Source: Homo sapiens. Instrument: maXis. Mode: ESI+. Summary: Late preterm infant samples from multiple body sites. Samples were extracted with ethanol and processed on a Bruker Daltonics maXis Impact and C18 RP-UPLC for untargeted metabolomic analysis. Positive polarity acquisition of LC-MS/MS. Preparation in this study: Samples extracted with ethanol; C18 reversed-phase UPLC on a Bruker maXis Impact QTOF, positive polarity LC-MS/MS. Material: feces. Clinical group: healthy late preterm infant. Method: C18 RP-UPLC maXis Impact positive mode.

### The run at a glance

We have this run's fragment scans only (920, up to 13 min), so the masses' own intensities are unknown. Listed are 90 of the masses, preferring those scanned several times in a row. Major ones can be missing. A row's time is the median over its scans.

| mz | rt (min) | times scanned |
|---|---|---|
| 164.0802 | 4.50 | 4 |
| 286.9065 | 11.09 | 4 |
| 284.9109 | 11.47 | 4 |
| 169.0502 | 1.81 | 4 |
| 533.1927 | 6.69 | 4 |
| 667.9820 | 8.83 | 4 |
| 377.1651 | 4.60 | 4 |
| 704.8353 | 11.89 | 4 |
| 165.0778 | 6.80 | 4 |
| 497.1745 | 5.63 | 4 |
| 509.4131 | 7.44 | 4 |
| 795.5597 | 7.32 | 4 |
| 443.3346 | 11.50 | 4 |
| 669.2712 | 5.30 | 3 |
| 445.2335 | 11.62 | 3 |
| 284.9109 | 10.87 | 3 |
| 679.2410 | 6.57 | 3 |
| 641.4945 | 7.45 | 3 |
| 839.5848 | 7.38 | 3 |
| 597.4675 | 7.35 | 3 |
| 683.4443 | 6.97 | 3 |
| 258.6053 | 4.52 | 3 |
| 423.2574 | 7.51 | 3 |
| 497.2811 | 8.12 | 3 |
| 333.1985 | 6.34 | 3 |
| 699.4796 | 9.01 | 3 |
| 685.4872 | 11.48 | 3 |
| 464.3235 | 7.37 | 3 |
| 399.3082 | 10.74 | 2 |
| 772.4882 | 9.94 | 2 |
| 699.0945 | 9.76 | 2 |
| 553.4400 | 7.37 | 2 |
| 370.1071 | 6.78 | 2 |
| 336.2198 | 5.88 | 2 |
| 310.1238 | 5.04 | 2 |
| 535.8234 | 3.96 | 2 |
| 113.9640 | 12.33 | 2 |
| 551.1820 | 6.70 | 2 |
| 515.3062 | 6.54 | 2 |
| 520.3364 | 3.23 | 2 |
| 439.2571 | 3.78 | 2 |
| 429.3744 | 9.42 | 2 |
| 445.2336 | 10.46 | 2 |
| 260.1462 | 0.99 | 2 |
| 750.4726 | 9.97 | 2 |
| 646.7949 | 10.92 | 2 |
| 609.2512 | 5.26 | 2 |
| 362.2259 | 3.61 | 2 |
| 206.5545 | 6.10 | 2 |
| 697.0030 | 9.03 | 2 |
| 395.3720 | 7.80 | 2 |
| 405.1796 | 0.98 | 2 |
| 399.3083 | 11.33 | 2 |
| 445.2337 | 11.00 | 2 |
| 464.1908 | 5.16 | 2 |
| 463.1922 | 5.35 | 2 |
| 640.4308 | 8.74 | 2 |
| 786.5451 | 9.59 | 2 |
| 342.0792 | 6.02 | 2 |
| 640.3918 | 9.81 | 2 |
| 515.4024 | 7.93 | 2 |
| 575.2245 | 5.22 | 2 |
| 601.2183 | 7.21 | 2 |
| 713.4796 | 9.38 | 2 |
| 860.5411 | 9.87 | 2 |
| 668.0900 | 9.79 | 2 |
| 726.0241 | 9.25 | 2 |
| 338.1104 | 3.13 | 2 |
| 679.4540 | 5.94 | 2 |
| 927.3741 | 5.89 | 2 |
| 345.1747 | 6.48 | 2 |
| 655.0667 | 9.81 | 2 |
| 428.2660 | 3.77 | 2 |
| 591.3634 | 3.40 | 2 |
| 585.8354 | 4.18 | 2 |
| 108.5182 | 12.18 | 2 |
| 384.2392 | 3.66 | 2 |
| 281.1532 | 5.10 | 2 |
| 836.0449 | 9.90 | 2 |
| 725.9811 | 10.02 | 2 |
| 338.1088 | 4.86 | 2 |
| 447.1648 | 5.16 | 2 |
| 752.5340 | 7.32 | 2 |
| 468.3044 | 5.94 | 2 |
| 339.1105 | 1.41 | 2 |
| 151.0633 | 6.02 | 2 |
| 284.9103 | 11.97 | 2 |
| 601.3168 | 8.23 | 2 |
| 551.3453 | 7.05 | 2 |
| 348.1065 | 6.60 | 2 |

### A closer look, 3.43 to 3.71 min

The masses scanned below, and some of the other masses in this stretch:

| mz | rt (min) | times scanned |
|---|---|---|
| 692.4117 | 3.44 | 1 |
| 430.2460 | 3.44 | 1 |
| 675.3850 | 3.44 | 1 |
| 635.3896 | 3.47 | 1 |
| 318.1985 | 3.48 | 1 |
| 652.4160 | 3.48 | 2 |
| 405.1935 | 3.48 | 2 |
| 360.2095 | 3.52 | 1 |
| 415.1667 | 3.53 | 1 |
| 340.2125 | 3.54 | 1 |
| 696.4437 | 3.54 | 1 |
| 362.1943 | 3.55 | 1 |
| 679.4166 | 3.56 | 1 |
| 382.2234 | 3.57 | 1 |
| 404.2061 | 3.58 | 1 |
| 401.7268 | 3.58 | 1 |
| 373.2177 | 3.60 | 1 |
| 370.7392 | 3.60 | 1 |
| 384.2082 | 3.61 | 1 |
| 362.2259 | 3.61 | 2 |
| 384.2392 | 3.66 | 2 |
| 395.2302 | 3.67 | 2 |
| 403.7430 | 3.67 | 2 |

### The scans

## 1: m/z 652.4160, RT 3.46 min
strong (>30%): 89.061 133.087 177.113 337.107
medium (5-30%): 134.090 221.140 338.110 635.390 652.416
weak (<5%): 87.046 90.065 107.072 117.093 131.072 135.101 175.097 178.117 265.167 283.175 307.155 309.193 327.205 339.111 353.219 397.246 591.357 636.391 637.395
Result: Composition C28H62NO15+; not identified further. Class: Organooxygen compounds.
Peak assignments: 652.416 C28H62NO15+ (precursor); 635.390 C28H59O15+ loss of NH3; 221.140 C10H21O5+; 177.113 C8H17O4+; 133.087 C6H13O3+; 131.072 C6H11O3+; 89.061 C4H9O2+

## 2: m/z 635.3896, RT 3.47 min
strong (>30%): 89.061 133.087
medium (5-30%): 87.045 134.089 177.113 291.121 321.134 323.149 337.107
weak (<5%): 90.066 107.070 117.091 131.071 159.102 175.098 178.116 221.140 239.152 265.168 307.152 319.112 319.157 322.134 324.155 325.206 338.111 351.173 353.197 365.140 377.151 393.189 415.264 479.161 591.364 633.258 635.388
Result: Likely HO-PEG14-OH, OCCOCCOCCOCCOCCOCCOCCOCCOCCOCCOCCOCCOCCOCCO (C28H58O15, [M+H]+).
Candidates for C28H58O15 [M+H]+, with the chance of each: HO-PEG14-OH, OCCOCCOCCOCCOCCOCCOCCOCCOCCOCCOCCOCCOCCOCCO: 0.80; something else: 0.20
Peak assignments: 635.388 C28H59O15+ (precursor); 323.149 C17H23O6+; 321.134 C17H21O6+; 221.140 C10H21O5+ from *CCOCCOCCOCCOCCO; 177.113 C8H17O4+ from *CCOCCOCCOCCO; 133.087 C6H13O3+ from *CCOCCOCCO; 89.061 C4H9O2+ from *CCOCCO; 87.045 C4H7O2+

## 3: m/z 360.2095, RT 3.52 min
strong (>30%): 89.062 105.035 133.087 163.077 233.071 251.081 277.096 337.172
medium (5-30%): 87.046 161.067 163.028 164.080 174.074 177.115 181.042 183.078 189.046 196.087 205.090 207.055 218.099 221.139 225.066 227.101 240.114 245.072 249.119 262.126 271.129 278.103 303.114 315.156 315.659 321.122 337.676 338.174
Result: Small ions: 89.062 C4H9O2+, 87.046 C4H7O2+.

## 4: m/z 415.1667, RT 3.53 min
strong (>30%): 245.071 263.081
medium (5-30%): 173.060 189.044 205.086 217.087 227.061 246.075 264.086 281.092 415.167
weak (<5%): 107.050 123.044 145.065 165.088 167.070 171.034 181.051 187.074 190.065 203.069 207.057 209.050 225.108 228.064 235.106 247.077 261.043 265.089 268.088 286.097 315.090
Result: Ranked ion formulas (unconfirmed): C25H23N2O4+ 0.14; C22H27N2O4S+ 0.11.

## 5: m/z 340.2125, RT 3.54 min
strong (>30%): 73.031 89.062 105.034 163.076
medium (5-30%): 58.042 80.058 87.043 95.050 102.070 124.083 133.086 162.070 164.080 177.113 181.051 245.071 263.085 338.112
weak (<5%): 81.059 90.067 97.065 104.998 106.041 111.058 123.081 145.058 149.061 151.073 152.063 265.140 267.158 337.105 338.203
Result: Ranked ion formulas (unconfirmed): C18H30NO5+ 0.60. Assuming C18H30NO5+: fragment formulas: 181.051 C9H9O4+, 163.076 C10H11O2+, 105.034 C7H5O+, 95.050 C6H7O+, 87.043 C4H7O2+.

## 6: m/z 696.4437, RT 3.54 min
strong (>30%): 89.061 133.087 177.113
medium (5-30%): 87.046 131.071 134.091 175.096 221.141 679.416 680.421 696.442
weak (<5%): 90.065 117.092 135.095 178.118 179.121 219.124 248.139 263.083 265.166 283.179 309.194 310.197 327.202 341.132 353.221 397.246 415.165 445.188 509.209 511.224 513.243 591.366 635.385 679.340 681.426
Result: [M+NH4]+ of C30H62O16; best candidate, uncertain: HO-PEG15-OH, OCCOCCOCCOCCOCCOCCOCCOCCOCCOCCOCCOCCOCCOCCOCCO. This scan alone may not settle the call.
Candidates for C30H62O16 [M+NH4]+, with the chance of each: HO-PEG15-OH, OCCOCCOCCOCCOCCOCCOCCOCCOCCOCCOCCOCCOCCOCCOCCO: 0.69; something else: 0.31
Peak assignments: 696.442 C30H66NO16+ (precursor); 679.416 C30H63O16+ loss of NH3; 309.194 C14H29O7+; 265.166 C12H25O6+; 221.141 C10H21O5+; 177.113 C8H17O4+; 175.096 C8H15O4+; 133.087 C6H13O3+; 131.071 C6H11O3+; 89.061 C4H9O2+; 87.046 C4H7O2+

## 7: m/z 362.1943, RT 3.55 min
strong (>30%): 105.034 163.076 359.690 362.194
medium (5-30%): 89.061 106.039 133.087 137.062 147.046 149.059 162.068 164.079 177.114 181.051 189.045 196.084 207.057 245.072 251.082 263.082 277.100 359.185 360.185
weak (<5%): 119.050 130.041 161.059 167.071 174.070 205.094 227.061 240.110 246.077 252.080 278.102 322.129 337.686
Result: Ion formula probably C20H28NO5+. This ion alone may not settle the call.
Peak assignments: 362.194 C20H28NO5+ (precursor); 278.102 C14H16NO5+ loss of C6H12; 181.051 C9H9O4+ loss of C11H19NO; 163.076 C10H11O2+ loss of C10H17NO3; 149.059 C9H9O2+; 147.046 C9H7O2+; 137.062 C8H9O2+; 119.050 C8H7O+; 105.034 C7H5O+

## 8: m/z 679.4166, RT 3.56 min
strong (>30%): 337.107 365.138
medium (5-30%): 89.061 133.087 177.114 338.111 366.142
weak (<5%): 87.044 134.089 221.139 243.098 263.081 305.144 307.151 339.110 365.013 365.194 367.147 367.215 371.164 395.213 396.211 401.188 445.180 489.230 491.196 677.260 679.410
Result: Elutes with scan 6, and the two masses fit one molecule, C30H62O16, as [M+NH4]+ there and [M+H]+ here. So this ion is probably C30H63O16+.

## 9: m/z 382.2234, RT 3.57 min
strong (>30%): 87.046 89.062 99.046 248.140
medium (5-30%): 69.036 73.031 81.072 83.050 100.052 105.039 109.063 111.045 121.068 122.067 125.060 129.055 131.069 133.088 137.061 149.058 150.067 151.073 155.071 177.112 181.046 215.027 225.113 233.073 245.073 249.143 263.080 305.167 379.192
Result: Small ions: 89.062 C4H9O2+, 87.046 C4H7O2+, 81.072 C6H9+.

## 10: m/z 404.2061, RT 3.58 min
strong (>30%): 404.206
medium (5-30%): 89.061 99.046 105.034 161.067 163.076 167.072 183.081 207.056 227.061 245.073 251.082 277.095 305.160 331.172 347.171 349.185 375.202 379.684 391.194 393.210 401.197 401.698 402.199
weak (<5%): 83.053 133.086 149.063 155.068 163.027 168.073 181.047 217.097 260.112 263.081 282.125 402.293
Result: Small ions: 99.046 C5H7O2+, 89.061 C4H9O2+.

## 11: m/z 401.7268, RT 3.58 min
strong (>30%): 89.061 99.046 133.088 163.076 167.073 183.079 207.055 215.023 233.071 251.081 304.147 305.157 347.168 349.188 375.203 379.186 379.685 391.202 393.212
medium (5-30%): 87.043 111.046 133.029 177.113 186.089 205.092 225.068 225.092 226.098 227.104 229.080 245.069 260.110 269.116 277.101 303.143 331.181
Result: Small ions: 89.061 C4H9O2+, 87.043 C4H7O2+.

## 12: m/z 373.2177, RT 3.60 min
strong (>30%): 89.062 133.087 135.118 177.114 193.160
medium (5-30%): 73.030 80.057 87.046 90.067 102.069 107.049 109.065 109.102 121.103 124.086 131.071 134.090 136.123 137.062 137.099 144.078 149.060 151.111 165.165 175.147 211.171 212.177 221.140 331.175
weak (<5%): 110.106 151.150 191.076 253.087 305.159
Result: Small ions: 137.099 C9H13O+, 135.118 C10H15+, 121.103 C9H13+, 89.062 C4H9O2+, 87.046 C4H7O2+, 73.030 C3H5O2+.

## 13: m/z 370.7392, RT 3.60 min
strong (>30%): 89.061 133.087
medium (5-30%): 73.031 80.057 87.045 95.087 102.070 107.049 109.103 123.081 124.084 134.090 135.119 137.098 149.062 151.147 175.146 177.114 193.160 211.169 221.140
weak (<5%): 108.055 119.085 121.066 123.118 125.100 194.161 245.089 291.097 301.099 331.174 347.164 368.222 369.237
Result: Small ions: 137.098 C9H13O+, 135.119 C10H15+, 109.103 C8H13+, 95.087 C7H11+, 89.061 C4H9O2+, 87.045 C4H7O2+.

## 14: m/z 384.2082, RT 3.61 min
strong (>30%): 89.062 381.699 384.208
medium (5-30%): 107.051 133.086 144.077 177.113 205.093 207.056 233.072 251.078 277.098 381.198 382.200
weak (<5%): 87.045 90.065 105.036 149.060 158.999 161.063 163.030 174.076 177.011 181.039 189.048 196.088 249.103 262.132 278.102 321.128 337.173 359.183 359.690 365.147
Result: Small ions: 89.062 C4H9O2+, 87.045 C4H7O2+.

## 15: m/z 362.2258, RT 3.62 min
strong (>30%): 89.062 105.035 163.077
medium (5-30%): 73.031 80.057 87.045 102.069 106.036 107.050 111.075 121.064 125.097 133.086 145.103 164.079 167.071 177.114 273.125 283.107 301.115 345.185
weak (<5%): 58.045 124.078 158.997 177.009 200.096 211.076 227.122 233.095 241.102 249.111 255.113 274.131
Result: Small ions: 89.062 C4H9O2+, 87.045 C4H7O2+.

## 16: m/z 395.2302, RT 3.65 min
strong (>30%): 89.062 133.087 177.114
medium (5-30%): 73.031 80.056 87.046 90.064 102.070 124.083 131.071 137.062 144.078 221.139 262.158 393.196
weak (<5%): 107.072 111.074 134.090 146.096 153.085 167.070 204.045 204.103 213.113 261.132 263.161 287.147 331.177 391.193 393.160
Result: Reads as magnesium adduct ion (MgC18H33N3O5+).

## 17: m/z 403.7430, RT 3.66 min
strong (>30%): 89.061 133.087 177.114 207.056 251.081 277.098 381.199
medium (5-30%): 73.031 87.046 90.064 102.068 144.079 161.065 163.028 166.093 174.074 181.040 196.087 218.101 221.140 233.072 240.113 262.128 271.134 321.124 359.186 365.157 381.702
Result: Small ions: 89.061 C4H9O2+, 87.046 C4H7O2+.

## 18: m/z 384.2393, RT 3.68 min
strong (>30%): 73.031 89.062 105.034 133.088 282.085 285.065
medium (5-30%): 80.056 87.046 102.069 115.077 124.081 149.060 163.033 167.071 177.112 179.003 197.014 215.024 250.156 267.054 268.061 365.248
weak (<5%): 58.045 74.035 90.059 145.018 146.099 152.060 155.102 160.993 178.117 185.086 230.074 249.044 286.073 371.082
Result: Small ions: 89.062 C4H9O2+, 87.046 C4H7O2+.

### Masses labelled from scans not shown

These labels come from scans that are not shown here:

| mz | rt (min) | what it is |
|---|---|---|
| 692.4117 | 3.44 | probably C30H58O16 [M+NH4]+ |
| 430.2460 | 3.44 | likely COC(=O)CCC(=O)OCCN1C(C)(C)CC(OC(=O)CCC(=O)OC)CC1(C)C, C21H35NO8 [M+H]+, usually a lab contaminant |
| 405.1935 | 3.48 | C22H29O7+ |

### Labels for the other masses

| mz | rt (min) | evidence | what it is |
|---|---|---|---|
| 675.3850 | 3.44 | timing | probably [M+H]+ of the molecule that gives 692.4117 (C30H58O16) |
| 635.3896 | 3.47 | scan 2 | likely HO-PEG14-OH, C28H58O15 [M+H]+, usually a lab contaminant |
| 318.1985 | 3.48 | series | probably a PEG-type polymer or detergent, in a series with steps of C2H4O |
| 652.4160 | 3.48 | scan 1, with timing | probably [M+NH4]+ of the molecule that gives 635.3896 (likely HO-PEG14-OH), usually a lab contaminant |
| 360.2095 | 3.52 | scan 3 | unlabelled |
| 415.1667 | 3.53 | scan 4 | unlabelled |
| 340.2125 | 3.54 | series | probably a PEG-type polymer or detergent, in a series with steps of C2H4O |
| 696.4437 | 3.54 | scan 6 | tentatively HO-PEG15-OH, C30H62O16 [M+NH4]+, usually a lab contaminant |
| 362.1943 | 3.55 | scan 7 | tentatively C20H28NO5+ |
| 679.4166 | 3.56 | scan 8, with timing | probably [M+H]+ of the molecule that gives 696.4437 (tentatively HO-PEG15-OH), usually a lab contaminant |
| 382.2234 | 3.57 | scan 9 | unlabelled |
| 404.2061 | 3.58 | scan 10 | unlabelled |
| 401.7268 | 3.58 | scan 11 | unlabelled |
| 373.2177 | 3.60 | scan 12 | unlabelled |
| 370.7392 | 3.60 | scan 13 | unlabelled |
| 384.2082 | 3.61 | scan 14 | unlabelled |
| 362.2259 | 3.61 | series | probably a PEG-type polymer or detergent, in a series with steps of C2H4O |
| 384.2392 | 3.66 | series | probably a PEG-type polymer or detergent, in a series with steps of C2H4O |
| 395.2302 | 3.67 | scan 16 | probably a magnesium adduct ion |
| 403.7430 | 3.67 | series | probably a PEG-type polymer or detergent, in a series with steps of C2H4O |

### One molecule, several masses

- At 3.44 min, 2 masses probably come from one molecule, C30H58O16: 692.4117 [M+NH4]+ and 675.3850 [M+H]+.
- At 3.47 min, 2 masses probably come from one molecule, likely HO-PEG14-OH (C28H58O15), usually a lab contaminant: 635.3896 [M+H]+ and 652.4160 [M+NH4]+.
- At 3.54 min, 2 masses probably come from one molecule, tentatively HO-PEG15-OH (C30H62O16), usually a lab contaminant: 696.4437 [M+NH4]+ and 679.4166 [M+H]+.